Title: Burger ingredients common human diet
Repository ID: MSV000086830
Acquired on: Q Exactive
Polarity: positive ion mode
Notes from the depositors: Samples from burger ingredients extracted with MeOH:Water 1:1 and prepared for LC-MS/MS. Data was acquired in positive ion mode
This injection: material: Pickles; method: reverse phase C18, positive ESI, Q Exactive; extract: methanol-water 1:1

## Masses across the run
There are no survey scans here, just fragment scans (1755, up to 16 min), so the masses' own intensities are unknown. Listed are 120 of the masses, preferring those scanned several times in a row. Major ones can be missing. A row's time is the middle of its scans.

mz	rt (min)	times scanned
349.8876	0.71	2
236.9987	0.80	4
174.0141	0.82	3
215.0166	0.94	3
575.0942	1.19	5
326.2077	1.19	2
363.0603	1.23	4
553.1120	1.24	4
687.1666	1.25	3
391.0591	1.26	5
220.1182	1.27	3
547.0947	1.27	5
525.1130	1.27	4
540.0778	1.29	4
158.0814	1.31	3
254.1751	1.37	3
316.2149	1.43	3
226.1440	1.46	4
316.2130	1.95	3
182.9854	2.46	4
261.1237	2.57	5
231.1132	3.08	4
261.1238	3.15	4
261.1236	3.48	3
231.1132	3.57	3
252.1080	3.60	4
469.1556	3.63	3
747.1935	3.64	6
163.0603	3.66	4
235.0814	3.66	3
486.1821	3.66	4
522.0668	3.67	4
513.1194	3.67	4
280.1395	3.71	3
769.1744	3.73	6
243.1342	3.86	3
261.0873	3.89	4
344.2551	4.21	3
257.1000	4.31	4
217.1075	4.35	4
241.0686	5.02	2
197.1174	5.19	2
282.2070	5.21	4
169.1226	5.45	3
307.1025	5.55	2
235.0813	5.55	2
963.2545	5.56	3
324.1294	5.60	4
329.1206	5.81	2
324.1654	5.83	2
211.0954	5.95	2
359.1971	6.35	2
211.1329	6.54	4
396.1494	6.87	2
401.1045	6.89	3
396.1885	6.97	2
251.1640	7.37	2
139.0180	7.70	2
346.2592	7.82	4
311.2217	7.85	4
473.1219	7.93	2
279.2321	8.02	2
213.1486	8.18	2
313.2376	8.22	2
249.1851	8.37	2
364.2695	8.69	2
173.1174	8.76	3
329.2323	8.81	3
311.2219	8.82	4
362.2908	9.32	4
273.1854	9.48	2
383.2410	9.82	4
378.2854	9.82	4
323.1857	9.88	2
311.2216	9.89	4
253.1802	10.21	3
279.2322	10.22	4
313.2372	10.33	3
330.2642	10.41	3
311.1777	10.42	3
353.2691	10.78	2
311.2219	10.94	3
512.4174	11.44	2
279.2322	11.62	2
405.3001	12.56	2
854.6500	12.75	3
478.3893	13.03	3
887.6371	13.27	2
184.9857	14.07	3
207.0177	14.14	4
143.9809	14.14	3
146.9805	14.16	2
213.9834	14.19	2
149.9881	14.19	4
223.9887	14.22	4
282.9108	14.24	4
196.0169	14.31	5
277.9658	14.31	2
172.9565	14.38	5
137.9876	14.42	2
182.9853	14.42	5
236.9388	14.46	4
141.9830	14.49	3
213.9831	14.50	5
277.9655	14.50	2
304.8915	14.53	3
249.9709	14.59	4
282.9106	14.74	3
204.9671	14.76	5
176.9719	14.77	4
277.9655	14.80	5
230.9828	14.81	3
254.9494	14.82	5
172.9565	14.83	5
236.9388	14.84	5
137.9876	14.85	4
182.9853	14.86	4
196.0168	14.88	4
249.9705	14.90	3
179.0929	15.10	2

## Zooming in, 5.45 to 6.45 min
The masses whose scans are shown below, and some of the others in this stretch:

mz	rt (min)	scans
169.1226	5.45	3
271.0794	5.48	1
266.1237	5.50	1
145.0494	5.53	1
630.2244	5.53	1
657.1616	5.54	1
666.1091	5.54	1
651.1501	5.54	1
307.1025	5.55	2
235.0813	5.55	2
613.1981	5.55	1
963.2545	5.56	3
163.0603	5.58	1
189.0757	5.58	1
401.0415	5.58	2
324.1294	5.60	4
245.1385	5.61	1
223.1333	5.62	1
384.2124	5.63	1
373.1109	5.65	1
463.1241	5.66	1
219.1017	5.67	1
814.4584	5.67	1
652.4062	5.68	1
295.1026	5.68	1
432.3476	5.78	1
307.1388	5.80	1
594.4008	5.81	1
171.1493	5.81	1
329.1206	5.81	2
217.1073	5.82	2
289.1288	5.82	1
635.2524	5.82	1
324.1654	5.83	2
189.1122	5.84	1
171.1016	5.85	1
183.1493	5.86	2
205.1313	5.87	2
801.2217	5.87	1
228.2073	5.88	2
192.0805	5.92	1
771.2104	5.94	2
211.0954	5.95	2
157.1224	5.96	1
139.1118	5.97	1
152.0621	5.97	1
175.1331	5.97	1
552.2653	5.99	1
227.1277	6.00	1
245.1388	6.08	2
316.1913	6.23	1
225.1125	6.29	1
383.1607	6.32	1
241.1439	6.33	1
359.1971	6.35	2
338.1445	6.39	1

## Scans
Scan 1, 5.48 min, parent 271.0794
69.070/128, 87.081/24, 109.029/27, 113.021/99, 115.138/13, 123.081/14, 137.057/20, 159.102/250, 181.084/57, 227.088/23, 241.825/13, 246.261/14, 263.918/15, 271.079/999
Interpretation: Ion C10H16NaO7+, likely [M+Na]+ of C10H16O7; structure open. (p = 0.85). Likely class: Carboxylic acids and derivatives. This ion alone may not settle the call.
Annotated peaks:
- 69.070 = C5H9+
- 87.081 = C5H11O+
- 109.029 = C6H5O2+
- 113.021 = C3H6NaO3+
- 123.081 = C8H11O+
- 137.057 = C6H10NaO2+
- 159.102 = C8H15O3+
- 181.084 = C8H14NaO3+ (C2H2O4 lost)
- 271.079 = precursor

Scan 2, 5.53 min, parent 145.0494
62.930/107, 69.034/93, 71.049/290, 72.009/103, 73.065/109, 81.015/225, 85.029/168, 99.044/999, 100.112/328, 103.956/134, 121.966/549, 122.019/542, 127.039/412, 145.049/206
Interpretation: Ion formula C6H9O4+; adduct and structure open.

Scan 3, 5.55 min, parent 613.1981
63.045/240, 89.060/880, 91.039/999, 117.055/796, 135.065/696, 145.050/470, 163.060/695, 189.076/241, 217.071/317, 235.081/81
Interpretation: Ion formula probably C24H37O18+. (p = 0.80).
Annotated peaks:
- 63.045 = C2H7O2+
- 89.060 = C4H9O2+
- 91.039 = C3H7O3+
- 117.055 = C5H9O3+
- 135.065 = C5H11O4+
- 145.050 = C6H9O4+
- 163.060 = C6H11O5+
- 189.076 = C8H13O5+
- 217.071 = C9H13O6+
- 235.081 = C9H15O7+

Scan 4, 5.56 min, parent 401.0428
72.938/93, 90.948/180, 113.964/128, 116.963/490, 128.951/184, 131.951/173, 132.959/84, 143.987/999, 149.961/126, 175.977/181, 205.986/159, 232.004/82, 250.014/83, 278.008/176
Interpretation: Likely inorganic or metal-containing ion. (p = 0.80)

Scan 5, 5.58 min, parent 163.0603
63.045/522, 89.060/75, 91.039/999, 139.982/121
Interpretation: Ion formula C6H11O5+; adduct and structure open. (p = 0.99).
Annotated peaks:
- 63.045 = C2H7O2+
- 89.060 = C4H9O2+ (C2H2O3 lost)
- 91.039 = C3H7O3+ (C3H4O2 lost)

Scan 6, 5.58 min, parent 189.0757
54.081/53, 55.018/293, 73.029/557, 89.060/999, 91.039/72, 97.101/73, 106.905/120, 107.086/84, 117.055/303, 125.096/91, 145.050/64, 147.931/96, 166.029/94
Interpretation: Ion formula probably C8H13O5+. (p = 0.79).
Annotated peaks:
- 55.018 = C3H3O+
- 73.029 = C3H5O2+
- 89.060 = C4H9O2+
- 91.039 = C3H7O3+ (C5H6O2 lost)
- 117.055 = C5H9O3+ (C3H4O2 lost)
- 145.050 = C6H9O4+ (C2H4O lost)

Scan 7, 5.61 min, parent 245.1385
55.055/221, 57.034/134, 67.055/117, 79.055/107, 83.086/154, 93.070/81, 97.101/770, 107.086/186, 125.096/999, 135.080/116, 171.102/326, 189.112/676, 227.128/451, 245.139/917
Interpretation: Ion formula C12H21O5+; adduct and structure open. (p = 1.00).
Annotated peaks:
- 55.055 = C4H7+
- 57.034 = C3H5O+
- 67.055 = C5H7+
- 79.055 = C6H7+
- 83.086 = C6H11+
- 93.070 = C7H9+
- 97.101 = C7H13+
- 107.086 = C8H11+
- 125.096 = C8H13O+
- 135.080 = C9H11O+
- 171.102 = C9H15O3+ (C3H6O2 lost)
- 189.112 = C9H17O4+ (C3H4O lost)
- 227.128 = C12H19O4+ (H2O lost)
- 245.139 = precursor

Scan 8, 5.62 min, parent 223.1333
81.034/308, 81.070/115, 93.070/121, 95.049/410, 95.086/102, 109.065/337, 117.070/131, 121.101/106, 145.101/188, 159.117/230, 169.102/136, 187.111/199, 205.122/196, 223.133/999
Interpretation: Ion formula C13H19O3+; adduct and structure open. (p = 1.00).
Annotated peaks:
- 81.034 = C5H5O+
- 81.070 = C6H9+
- 93.070 = C7H9+
- 95.049 = C6H7O+
- 95.086 = C7H11+
- 109.065 = C7H9O+
- 117.070 = C9H9+
- 121.101 = C9H13+
- 145.101 = C11H13+ (C2H6O3 lost)
- 159.117 = C12H15+ (CH2O2 + H2O lost)
- 169.102 = C13H13+ (3 H2O lost)
- 187.111 = C13H15O+ (2 H2O lost)
- 205.122 = C13H17O2+ (H2O lost)
- 223.133 = precursor

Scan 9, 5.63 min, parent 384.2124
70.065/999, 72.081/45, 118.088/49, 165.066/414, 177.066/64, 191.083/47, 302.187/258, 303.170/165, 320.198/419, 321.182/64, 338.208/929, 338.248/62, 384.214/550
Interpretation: Ion C18H30N3O6+, likely [M+H]+ of C18H29N3O6; structure open. (p = 0.93). Likely class: Carboxylic acids and derivatives.
Annotated peaks:
- 70.065 = C4H8N+
- 72.081 = C4H10N+
- 165.066 = C8H9N2O2+
- 177.066 = C9H9N2O2+
- 302.187 = C17H24N3O2+
- 303.170 = C17H23N2O3+
- 320.198 = C17H26N3O3+ (CH2O2 + H2O lost)
- 321.182 = C17H25N2O4+ (CH5NO2 lost)
- 338.208 = C17H28N3O4+ (CH2O2 lost)
- 384.214 = precursor

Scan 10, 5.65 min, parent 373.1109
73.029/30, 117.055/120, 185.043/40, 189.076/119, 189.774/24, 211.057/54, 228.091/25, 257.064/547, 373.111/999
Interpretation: Ion C14H22NaO10+, likely [M+Na]+ of C14H22O10; structure open. (p = 0.99). Likely class: Carboxylic acids and derivatives.
Annotated peaks:
- 73.029 = C3H5O2+
- 117.055 = C5H9O3+
- 185.043 = C6H10NaO5+
- 189.076 = C8H13O5+
- 257.064 = C9H14NaO7+
- 373.111 = precursor
Possible structures for C14H22O10 [M+Na]+ (probability):
- CC(O)C(=O)OC(C)C(=O)OCCOC(=O)C(C)OC(=O)C(C)O (8%)
- bis[2-(2-hydroxypropanoyloxy)ethyl] butanedioate, CC(O)C(=O)OCCOC(=O)CCC(=O)OCCOC(=O)C(C)O (4%)
- bis[1-(2-hydroxyethoxy)-1-oxopropan-2-yl] butanedioate, CC(OC(=O)CCC(=O)OC(C)C(=O)OCCO)C(=O)OCCO (3%)
- not listed (85%)

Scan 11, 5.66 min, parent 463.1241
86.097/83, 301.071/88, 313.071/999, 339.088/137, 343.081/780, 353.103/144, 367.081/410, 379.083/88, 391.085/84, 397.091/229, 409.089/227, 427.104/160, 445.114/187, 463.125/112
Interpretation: Ion formula C22H23O11+; adduct and structure open. (p = 1.00). Likely class: Flavonoids.
Annotated peaks:
- 301.071 = C16H13O6+
- 313.071 = C17H13O6+
- 343.081 = C18H15O7+
- 353.103 = C20H17O6+
- 367.081 = C20H15O7+
- 379.083 = C21H15O7+
- 397.091 = C21H17O8+
- 427.104 = C22H19O9+ (2 H2O lost)
- 445.114 = C22H21O10+ (H2O lost)
- 463.125 = precursor

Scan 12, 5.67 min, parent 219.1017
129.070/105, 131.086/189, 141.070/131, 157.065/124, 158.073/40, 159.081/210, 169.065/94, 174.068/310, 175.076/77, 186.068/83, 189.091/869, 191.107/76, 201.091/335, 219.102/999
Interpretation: Ion formula C13H15O3+; adduct and structure open. (p = 1.00).
Annotated peaks:
- 129.070 = C10H9+ (C3H6O3 lost)
- 131.086 = C10H11+ (C3H4O3 lost)
- 141.070 = C11H9+ (C2H6O3 lost)
- 157.065 = C11H9O+ (C2H6O2 lost)
- 159.081 = C11H11O+ (C2H4O2 lost)
- 169.065 = C12H9O+
- 174.068 = C11H10O2+•
- 175.076 = C11H11O2+ (C2H4O lost)
- 189.091 = C12H13O2+ (CH2O lost)
- 191.107 = C12H15O2+ (CO lost)
- 201.091 = C13H13O2+ (H2O lost)
- 219.102 = precursor

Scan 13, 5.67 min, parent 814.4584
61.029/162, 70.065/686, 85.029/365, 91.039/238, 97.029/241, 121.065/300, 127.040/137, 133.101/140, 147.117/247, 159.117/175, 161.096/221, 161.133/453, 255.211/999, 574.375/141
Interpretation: Ion C41H68NO15+, likely [M+H]+ of C41H67NO15; structure open. (p = 0.71).
Annotated peaks:
- 61.029 = C2H5O2+
- 70.065 = C4H8N+
- 85.029 = C4H5O2+
- 91.039 = C3H7O3+
- 97.029 = C5H5O2+
- 121.065 = C8H9O+
- 127.040 = C6H7O3+
- 133.101 = C10H13+
- 147.117 = C11H15+
- 159.117 = C12H15+
- 161.096 = C11H13O+
- 161.133 = C12H17+
- 255.211 = C19H27+
- 574.375 = C33H52NO7+

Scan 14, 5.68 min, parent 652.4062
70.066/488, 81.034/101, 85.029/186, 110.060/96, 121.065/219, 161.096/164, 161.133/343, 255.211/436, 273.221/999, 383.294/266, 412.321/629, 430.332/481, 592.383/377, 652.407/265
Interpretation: Ion C35H58NO10+, likely [M+H]+ of C35H57NO10; structure open. (p = 0.96). Likely class: Steroids and steroid derivatives.
Annotated peaks:
- 70.066 = C4H8N+
- 81.034 = C5H5O+
- 85.029 = C4H5O2+
- 110.060 = C6H8NO+
- 121.065 = C8H9O+
- 161.096 = C11H13O+
- 161.133 = C12H17+
- 255.211 = C19H27+
- 273.221 = C19H29O+
- 412.321 = C27H42NO2+
- 430.332 = C27H44NO3+
- 652.407 = precursor
Possible structures for C35H57NO10 [M+H]+ (probability):
- CC(=O)OC1CC(CO)CNC12OC1CC3C4CCC5CC(OC6OC(CO)C(O)C(O)C6O)CCC5(C)C4CCC3(C)C1C2C (in silico) (11%)
- not listed (89%)

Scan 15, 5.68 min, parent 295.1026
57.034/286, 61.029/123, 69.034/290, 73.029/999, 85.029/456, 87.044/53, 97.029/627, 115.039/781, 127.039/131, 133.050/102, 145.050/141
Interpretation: Ion formula C11H19O9+; adduct and structure open. (p = 1.00).
Annotated peaks:
- 57.034 = C3H5O+
- 61.029 = C2H5O2+
- 69.034 = C4H5O+
- 73.029 = C3H5O2+
- 85.029 = C4H5O2+
- 87.044 = C4H7O2+
- 97.029 = C5H5O2+
- 115.039 = C5H7O3+
- 127.039 = C6H7O3+
- 133.050 = C5H9O4+
- 145.050 = C6H9O4+

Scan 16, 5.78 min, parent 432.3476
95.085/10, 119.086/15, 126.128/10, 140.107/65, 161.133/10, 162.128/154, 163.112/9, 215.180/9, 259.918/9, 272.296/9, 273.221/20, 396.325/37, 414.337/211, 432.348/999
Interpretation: Ion C27H46NO3+, likely [M+H]+ of C27H45NO3; structure open. (p = 0.94). Likely class: Steroids and steroid derivatives.
Annotated peaks:
- 95.085 = C7H11+
- 119.086 = C9H11+
- 126.128 = C8H16N+
- 140.107 = C8H14NO+
- 161.133 = C12H17+
- 162.128 = C11H16N+
- 163.112 = C11H15O+
- 215.180 = C16H23+
- 272.296 = C17H38NO+
- 273.221 = C19H29O+
- 414.337 = C27H44NO2+ (H2O lost)
- 432.348 = precursor

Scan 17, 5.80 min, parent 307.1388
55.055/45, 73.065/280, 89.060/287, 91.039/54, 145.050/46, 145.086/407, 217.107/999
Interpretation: Ion formula C13H23O8+; adduct and structure open. (p = 0.95).
Annotated peaks:
- 55.055 = C4H7+
- 73.065 = C4H9O+
- 89.060 = C4H9O2+
- 91.039 = C3H7O3+
- 145.050 = C6H9O4+
- 145.086 = C7H13O3+
- 217.107 = C10H17O5+ (C3H6O3 lost)

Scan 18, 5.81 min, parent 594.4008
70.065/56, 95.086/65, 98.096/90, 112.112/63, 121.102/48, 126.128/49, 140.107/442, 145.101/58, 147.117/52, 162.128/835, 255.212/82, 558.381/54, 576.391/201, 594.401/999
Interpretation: Ion formula C33H56NO8+; adduct and structure open. (p = 1.00). Likely class: Steroids and steroid derivatives.
Annotated peaks:
- 70.065 = C4H8N+
- 95.086 = C7H11+
- 98.096 = C6H12N+
- 112.112 = C7H14N+
- 121.102 = C9H13+
- 126.128 = C8H16N+
- 140.107 = C8H14NO+
- 145.101 = C11H13+
- 147.117 = C11H15+
- 162.128 = C11H16N+
- 255.212 = C19H27+
- 576.391 = C33H54NO7+ (H2O lost)
- 594.401 = precursor

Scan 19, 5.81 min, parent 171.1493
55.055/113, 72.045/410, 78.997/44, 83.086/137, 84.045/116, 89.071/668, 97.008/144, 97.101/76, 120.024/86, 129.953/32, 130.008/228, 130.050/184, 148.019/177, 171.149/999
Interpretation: Ion C9H19N2O+, likely [M+H]+ of C9H18N2O; structure open. (p = 0.98).
Annotated peaks:
- 55.055 = C4H7+
- 72.045 = C3H6NO+ (C6H13N lost)
- 83.086 = C6H11+ (C3H8N2O lost)
- 84.045 = C4H6NO+ (C5H13N lost)
- 89.071 = C3H9N2O+ (C6H10 lost)
- 97.101 = C7H13+ (C2H6N2O lost)
- 171.149 = precursor
Possible structures for C9H18N2O [M+H]+ (probability):
- 3-Cyclohexyl-1,1-dimethylurea, CN(C)C(=O)NC1CCCCC1 (15%)
- not listed (85%)

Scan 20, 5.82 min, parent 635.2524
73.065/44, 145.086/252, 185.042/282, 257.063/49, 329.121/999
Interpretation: Ion formula C26H44NaO16+; adduct and structure open. (p = 0.94).
Annotated peaks:
- 73.065 = C4H9O+
- 145.086 = C7H13O3+
- 185.042 = C6H10NaO5+
- 257.063 = C9H14NaO7+
- 329.121 = C13H22NaO8+

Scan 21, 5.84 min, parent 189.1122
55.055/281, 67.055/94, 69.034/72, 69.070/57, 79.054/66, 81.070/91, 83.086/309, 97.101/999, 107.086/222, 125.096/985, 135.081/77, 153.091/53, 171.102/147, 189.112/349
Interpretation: [M+H]+ of Azelaic acid (C9H16O4); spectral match. O=C(O)CCCCCCCC(=O)O. Belongs to Lipids and lipid-like molecules / Fatty Acyls.
Annotated peaks:
- 55.055 = C4H7+
- 67.055 = C5H7+
- 69.034 = C4H5O+
- 69.070 = C5H9+
- 79.054 = C6H7+
- 81.070 = C6H9+
- 83.086 = C6H11+
- 97.101 = C7H13+ (C2H4O4 lost)
- 107.086 = C8H11+
- 125.096 = C8H13O+ (CH2O2 + H2O lost)
- 135.081 = C9H11O+ (3 H2O lost)
- 153.091 = C9H13O2+ (2 H2O lost)
- 171.102 = C9H15O3+ (H2O lost)
- 189.112 = precursor

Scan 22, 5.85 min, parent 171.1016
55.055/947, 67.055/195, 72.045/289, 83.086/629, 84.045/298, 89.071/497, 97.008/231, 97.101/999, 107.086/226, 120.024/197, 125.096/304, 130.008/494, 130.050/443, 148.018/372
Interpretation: Comes out with scan 21, and together they fit one molecule, C9H16O4, as [M+H]+ there and [M+H-H2O]+ here. That would make the ion C9H15O3+.
Annotated peaks:
- 55.055 = C4H7+
- 67.055 = C5H7+
- 83.086 = C6H11+ (C3H4O3 lost)
- 97.101 = C7H13+ (C2H2O3 lost)
- 107.086 = C8H11+ (CH2O2 + H2O lost)
- 125.096 = C8H13O+ (CH2O2 lost)

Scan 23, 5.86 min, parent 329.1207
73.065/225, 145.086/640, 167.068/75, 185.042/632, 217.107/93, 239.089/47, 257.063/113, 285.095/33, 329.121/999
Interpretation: Ion C13H22NaO8+, likely [M+Na]+ of C13H22O8; structure open. (p = 0.93).
Annotated peaks:
- 73.065 = C4H9O+
- 145.086 = C7H13O3+
- 167.068 = C7H12NaO3+
- 185.042 = C6H10NaO5+
- 217.107 = C10H17O5+
- 239.089 = C10H16NaO5+ (C3H6O3 lost)
- 257.063 = C9H14NaO7+ (C4H8O lost)
- 285.095 = C11H18NaO7+ (C2H4O lost)
- 329.121 = precursor

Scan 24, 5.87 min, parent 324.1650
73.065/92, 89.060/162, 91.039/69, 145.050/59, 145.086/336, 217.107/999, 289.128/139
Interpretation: Comes out with scan 23, and the two masses fit one molecule, C13H22O8, as [M+Na]+ there and [M+NH4]+ here. The ion is then C13H26NO8+.
Annotated peaks:
- 73.065 = C4H9O+
- 89.060 = C4H9O2+
- 91.039 = C3H7O3+
- 145.050 = C6H9O4+
- 145.086 = C7H13O3+
- 217.107 = C10H17O5+
- 289.128 = C13H21O7+ (H2O + NH3 lost)

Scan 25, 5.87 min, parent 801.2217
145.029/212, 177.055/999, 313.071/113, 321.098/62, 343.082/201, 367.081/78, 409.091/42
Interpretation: Ion C38H41O19+, likely [M+H]+ of C38H40O19; structure open. (p = 0.97). Likely class: Flavonoids.
Annotated peaks:
- 145.029 = C9H5O2+
- 177.055 = C10H9O3+
- 313.071 = C17H13O6+
- 321.098 = C16H17O7+
- 343.082 = C18H15O7+
- 367.081 = C20H15O7+
- 409.091 = C22H17O8+

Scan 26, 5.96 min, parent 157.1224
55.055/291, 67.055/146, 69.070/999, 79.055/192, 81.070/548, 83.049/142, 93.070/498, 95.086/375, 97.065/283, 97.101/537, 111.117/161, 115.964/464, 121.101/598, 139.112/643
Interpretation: Tentatively Delta-nonalactone, CCCCC1CCCC(=O)O1 or a related isomer (C9H16O2, [M+H]+). (p = 0.50). Likely class: Lactones.
Annotated peaks:
- 55.055 = C4H7+
- 67.055 = C5H7+ (C4H10O2 lost)
- 69.070 = C5H9+ (C4H8O2 lost)
- 79.055 = C6H7+
- 81.070 = C6H9+ (C3H8O2 lost)
- 83.049 = C5H7O+ (C4H10O lost)
- 93.070 = C7H9+
- 95.086 = C7H11+ (C2H6O2 lost)
- 97.065 = C6H9O+ (C3H8O lost)
- 97.101 = C7H13+ (C2H4O2 lost)
- 111.117 = C8H15+ (CH2O2 lost)
- 121.101 = C9H13+ (2 H2O lost)
- 139.112 = C9H15O+ (H2O lost)
Possible structures for C9H16O2 [M+H]+ (probability):
- Delta-nonalactone, CCCCC1CCCC(=O)O1 (22%)
- -Nonanolactone, CCCCCC1CCC(=O)O1 (14%)
- 3-Methyl-4-octanolide, CCCCC1OC(=O)CC1C (5%)
- 4-Hydroxynonenal, CCCCCC(O)C=CC=O (3%)
- not listed (56%)

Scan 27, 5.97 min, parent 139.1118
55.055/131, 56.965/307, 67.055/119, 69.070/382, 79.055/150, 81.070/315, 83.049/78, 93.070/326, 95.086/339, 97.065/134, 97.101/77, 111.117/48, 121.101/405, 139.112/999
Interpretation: Appears at about the same time as scan 26, and together they fit one molecule, C9H16O2, as [M+H]+ there and [M+H-H2O]+ here. The ion is then C9H15O+.
Annotated peaks:
- 55.055 = C4H7+ (C5H8O lost)
- 67.055 = C5H7+ (C4H8O lost)
- 69.070 = C5H9+ (C4H6O lost)
- 79.055 = C6H7+ (C3H8O lost)
- 81.070 = C6H9+ (C3H6O lost)
- 83.049 = C5H7O+ (C4H8 lost)
- 93.070 = C7H9+ (C2H6O lost)
- 95.086 = C7H11+ (C2H4O lost)
- 97.065 = C6H9O+ (C3H6 lost)
- 97.101 = C7H13+ (C2H2O lost)
- 111.117 = C8H15+ (CO lost)
- 121.101 = C9H13+ (H2O lost)
- 139.112 = precursor

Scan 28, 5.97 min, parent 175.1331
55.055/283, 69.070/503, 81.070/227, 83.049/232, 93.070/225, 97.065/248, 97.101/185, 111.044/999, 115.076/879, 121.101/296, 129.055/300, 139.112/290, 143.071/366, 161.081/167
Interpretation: Ion C9H19O3+, likely [M+H]+ of C9H18O3; structure open. (p = 0.98).
Annotated peaks:
- 55.055 = C4H7+
- 69.070 = C5H9+
- 81.070 = C6H9+
- 83.049 = C5H7O+
- 93.070 = C7H9+
- 97.065 = C6H9O+
- 97.101 = C7H13+ (C2H6O3 lost)
- 115.076 = C6H11O2+ (C3H8O lost)
- 121.101 = C9H13+ (3 H2O lost)
- 139.112 = C9H15O+ (2 H2O lost)
Possible structures for C9H18O3 [M+H]+ (probability):
- 9-Hydroxynonanoic acid, O=C(O)CCCCCCCCO (11%)
- not listed (89%)

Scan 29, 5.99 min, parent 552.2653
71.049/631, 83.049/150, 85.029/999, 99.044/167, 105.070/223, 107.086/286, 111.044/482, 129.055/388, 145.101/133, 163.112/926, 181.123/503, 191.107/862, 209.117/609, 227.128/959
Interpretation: Ion C24H42NO13+, likely [M+NH4]+ of C24H38O13; structure open. (p = 0.98).
Annotated peaks:
- 71.049 = C4H7O+
- 83.049 = C5H7O+
- 85.029 = C4H5O2+
- 99.044 = C5H7O2+
- 105.070 = C8H9+
- 107.086 = C8H11+
- 111.044 = C6H7O2+
- 129.055 = C6H9O3+
- 145.101 = C11H13+
- 163.112 = C11H15O+
- 181.123 = C11H17O2+
- 191.107 = C12H15O2+
- 209.117 = C12H17O3+
- 227.128 = C12H19O4+

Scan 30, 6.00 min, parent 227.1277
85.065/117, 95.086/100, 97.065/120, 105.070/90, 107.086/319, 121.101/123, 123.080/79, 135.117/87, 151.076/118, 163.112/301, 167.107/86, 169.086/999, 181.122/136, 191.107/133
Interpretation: Ion formula C12H19O4+; adduct and structure open. (p = 1.00).
Annotated peaks:
- 85.065 = C5H9O+
- 95.086 = C7H11+
- 97.065 = C6H9O+
- 105.070 = C8H9+
- 107.086 = C8H11+
- 121.101 = C9H13+
- 123.080 = C8H11O+
- 135.117 = C10H15+ (C2H4O4 lost)
- 151.076 = C9H11O2+ (C3H8O2 lost)
- 163.112 = C11H15O+ (CH2O2 + H2O lost)
- 167.107 = C10H15O2+ (C2H4O2 lost)
- 169.086 = C9H13O3+ (C3H6O lost)
- 181.122 = C11H17O2+ (CH2O2 lost)
- 191.107 = C12H15O2+ (2 H2O lost)

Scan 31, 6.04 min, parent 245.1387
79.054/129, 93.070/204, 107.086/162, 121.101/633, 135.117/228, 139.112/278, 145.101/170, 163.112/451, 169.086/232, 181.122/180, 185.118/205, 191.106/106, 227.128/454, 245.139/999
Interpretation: Ion C12H21O5+, likely [M+H]+ of C12H20O5; structure open. (p = 0.93).
Annotated peaks:
- 79.054 = C6H7+
- 93.070 = C7H9+
- 107.086 = C8H11+
- 121.101 = C9H13+
- 135.117 = C10H15+
- 139.112 = C9H15O+
- 145.101 = C11H13+
- 163.112 = C11H15O+
- 169.086 = C9H13O3+ (C3H8O2 lost)
- 181.122 = C11H17O2+ (CH2O2 + H2O lost)
- 185.118 = C10H17O3+ (C2H4O2 lost)
- 191.106 = C12H15O2+ (3 H2O lost)
- 227.128 = C12H19O4+ (H2O lost)
- 245.139 = precursor
Possible structures for C12H20O5 [M+H]+ (probability):
- Pandangolide 1a, CC1CCCCCC(O)C(=O)C(O)CC(=O)O1 (9%)
- 6-[5-(carboxymethyl)oxolan-2-yl]hexanoic acid, O=C(O)CCCCCC1CCC(CC(=O)O)O1 (5%)
- O=C(O)CCCCCCCC1OC(=O)CC1O (3%)
- not listed (83%)

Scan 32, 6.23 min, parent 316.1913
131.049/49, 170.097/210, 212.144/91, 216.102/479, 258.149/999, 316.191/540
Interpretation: Ion formula probably C19H26NO3+. (p = 0.65).
Annotated peaks:
- 131.049 = C9H7O+
- 170.097 = C12H12N+
- 212.144 = C15H18N+
- 216.102 = C13H14NO2+
- 258.149 = C16H20NO2+ (C3H6O lost)
- 316.191 = precursor

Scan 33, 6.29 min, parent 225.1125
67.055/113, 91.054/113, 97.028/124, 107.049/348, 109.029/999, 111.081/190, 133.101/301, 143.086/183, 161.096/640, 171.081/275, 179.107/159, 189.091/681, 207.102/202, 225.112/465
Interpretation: Ion C12H17O4+, likely [M+H]+ of C12H16O4; structure open. (p = 0.88).
Annotated peaks:
- 67.055 = C5H7+
- 91.054 = C7H7+
- 97.028 = C5H5O2+
- 107.049 = C7H7O+
- 109.029 = C6H5O2+
- 111.081 = C7H11O+
- 133.101 = C10H13+ (C2H4O4 lost)
- 143.086 = C11H11+
- 161.096 = C11H13O+ (CH2O2 + H2O lost)
- 171.081 = C12H11O+ (3 H2O lost)
- 179.107 = C11H15O2+ (CH2O2 lost)
- 189.091 = C12H13O2+ (2 H2O lost)
- 207.102 = C12H15O3+ (H2O lost)
- 225.112 = precursor
Possible structures for C12H16O4 [M+H]+ (probability):
- 7-(2,5-dioxocyclopent-3-en-1-yl)heptanoic acid, O=C(O)CCCCCCC1C(=O)C=CC1=O (20%)
- not listed (80%)

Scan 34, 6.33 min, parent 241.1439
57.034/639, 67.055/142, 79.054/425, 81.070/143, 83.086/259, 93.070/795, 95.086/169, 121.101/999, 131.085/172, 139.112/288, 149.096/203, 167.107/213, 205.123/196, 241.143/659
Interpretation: Ion formula C13H21O4+; adduct and structure open. (p = 0.99).
Annotated peaks:
- 57.034 = C3H5O+
- 67.055 = C5H7+
- 79.054 = C6H7+
- 81.070 = C6H9+
- 83.086 = C6H11+
- 93.070 = C7H9+
- 95.086 = C7H11+
- 121.101 = C9H13+
- 131.085 = C10H11+
- 139.112 = C9H15O+
- 149.096 = C10H13O+ (C3H8O3 lost)
- 167.107 = C10H15O2+ (C3H6O2 lost)
- 205.123 = C13H17O2+ (2 H2O lost)
- 241.143 = precursor

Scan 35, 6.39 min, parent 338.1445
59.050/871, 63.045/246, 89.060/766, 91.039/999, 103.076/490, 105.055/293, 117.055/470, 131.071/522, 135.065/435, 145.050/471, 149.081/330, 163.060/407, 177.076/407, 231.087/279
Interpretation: Ion C13H24NO9+, likely [M+NH4]+ of C13H20O9; structure open. (p = 0.98). Likely class: Carboxylic acids and derivatives.
Annotated peaks:
- 59.050 = C3H7O+
- 63.045 = C2H7O2+
- 89.060 = C4H9O2+
- 91.039 = C3H7O3+
- 103.076 = C5H11O2+
- 105.055 = C4H9O3+
- 117.055 = C5H9O3+
- 131.071 = C6H11O3+
- 135.065 = C5H11O4+
- 145.050 = C6H9O4+
- 149.081 = C6H13O4+
- 163.060 = C6H11O5+
- 177.076 = C7H13O5+
- 231.087 = C10H15O6+
Possible structures for C13H20O9 [M+NH4]+ (probability):
- COC(C)C(=O)OC(C)C(=O)OC(C)C(=O)OC(C)C(=O)O (23%)
- COC(=O)C(C)OC(=O)C(C)OC(=O)C(C)OC(=O)C(C)O (in silico) (13%)
- CC(O)CC(=O)OC(C)C(=O)OC(C)C(=O)OC(C)C(=O)O (4%)
- not listed (60%)

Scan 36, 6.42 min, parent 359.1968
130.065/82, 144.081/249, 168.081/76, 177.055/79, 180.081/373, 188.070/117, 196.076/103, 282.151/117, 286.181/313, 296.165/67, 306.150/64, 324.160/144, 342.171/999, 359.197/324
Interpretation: Ion formula C20H27N2O4+; adduct and structure open. (p = 0.97).
Annotated peaks:
- 130.065 = C9H8N+
- 144.081 = C10H10N+
- 168.081 = C12H10N+
- 177.055 = C10H9O3+
- 180.081 = C13H10N+
- 188.070 = C11H10NO2+
- 196.076 = C13H10NO+
- 286.181 = C18H24NO2+ (C2H3NO2 lost)
- 296.165 = C19H22NO2+ (CH5NO2 lost)
- 306.150 = C20H20NO2+ (2 H2O + NH3 lost)
- 324.160 = C20H22NO3+ (H2O + NH3 lost)
- 342.171 = C20H24NO4+ (NH3 lost)
- 359.197 = precursor

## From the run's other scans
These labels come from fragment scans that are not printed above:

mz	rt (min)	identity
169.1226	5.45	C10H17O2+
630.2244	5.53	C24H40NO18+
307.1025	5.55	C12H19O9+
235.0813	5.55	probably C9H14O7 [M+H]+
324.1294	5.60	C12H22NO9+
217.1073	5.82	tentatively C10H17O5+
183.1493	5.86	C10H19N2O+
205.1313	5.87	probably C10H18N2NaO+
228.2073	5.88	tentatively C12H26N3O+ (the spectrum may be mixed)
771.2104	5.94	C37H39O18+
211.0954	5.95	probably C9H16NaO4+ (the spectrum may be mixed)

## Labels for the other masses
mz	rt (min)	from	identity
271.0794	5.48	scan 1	probably C10H16O7 [M+Na]+
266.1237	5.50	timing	probably [M+NH4]+ of the molecule that gives 271.0794 (C10H16O7)
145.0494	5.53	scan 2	probably C6H9O4+
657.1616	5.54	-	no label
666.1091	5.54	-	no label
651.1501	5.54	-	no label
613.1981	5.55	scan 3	tentatively C24H37O18+
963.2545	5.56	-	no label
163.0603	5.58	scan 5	C6H11O5+
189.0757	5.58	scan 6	tentatively C8H13O5+
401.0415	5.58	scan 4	probably an inorganic or metal-containing ion
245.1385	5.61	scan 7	C12H21O5+
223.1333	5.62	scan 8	C13H19O3+
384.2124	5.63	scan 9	probably C18H29N3O6 [M+H]+
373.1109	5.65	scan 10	probably C14H22O10 [M+Na]+
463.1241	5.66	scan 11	C22H23O11+
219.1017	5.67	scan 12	C13H15O3+
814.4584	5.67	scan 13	probably C41H67NO15 [M+H]+
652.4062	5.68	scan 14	probably C35H57NO10 [M+H]+
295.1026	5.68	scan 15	C11H19O9+
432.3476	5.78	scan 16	probably C27H45NO3 [M+H]+
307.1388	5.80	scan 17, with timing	probably [M+H]+ of the molecule that gives 324.1654 (C13H22O8)
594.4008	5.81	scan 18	C33H56NO8+
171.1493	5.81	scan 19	probably C9H18N2O [M+H]+
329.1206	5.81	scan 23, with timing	probably [M+Na]+ of the molecule that gives 324.1654 (C13H22O8)
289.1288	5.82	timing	probably [M+H-H2O]+ of the molecule that gives 324.1654 (C13H22O8)
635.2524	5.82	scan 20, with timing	probably [2M+Na]+ of the molecule that gives 324.1654 (C13H22O8)
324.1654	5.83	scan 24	probably C13H22O8 [M+NH4]+
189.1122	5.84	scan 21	putatively Azelaic acid, C9H16O4 [M+H]+
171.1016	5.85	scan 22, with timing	probably [M+H-H2O]+ of the molecule that gives 189.1122 (putatively Azelaic acid)
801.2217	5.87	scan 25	probably C38H40O19 [M+H]+
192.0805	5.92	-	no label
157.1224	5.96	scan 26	tentatively Delta-nonalactone or an isomer, C9H16O2 [M+H]+
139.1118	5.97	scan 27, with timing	probably [M+H-H2O]+ of the molecule that gives 157.1224 (tentatively Delta-nonalactone or an isomer)
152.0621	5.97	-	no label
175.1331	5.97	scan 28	probably C9H18O3 [M+H]+
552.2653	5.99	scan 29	probably C24H38O13 [M+NH4]+
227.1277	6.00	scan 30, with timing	probably [M+H-H2O]+ of the molecule that gives 245.1388 (C12H20O5)
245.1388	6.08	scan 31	probably C12H20O5 [M+H]+
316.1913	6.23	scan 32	tentatively C19H26NO3+
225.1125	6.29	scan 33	probably C12H16O4 [M+H]+
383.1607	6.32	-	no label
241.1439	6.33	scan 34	C13H21O4+
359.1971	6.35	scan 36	C20H27N2O4+
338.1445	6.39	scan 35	probably C13H20O9 [M+NH4]+

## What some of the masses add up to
- At 5.48 min, 2 masses probably come from one molecule, C10H16O7: 271.0794 [M+Na]+ and 266.1237 [M+NH4]+.
- At 5.83 min, 5 masses probably come from one molecule, C13H22O8: 324.1654 [M+NH4]+, 307.1388 [M+H]+, 329.1206 [M+Na]+, 289.1288 [M+H-H2O]+ and 635.2524 [2M+Na]+.
- At 5.84 min, 2 masses probably come from one molecule, putatively Azelaic acid (C9H16O4): 189.1122 [M+H]+ and 171.1016 [M+H-H2O]+.
- At 5.96 min, 2 masses probably come from one molecule, tentatively Delta-nonalactone or an isomer (C9H16O2): 157.1224 [M+H]+ and 139.1118 [M+H-H2O]+.
- At 6.08 min, 2 masses probably come from one molecule, C12H20O5: 245.1388 [M+H]+ and 227.1277 [M+H-H2O]+.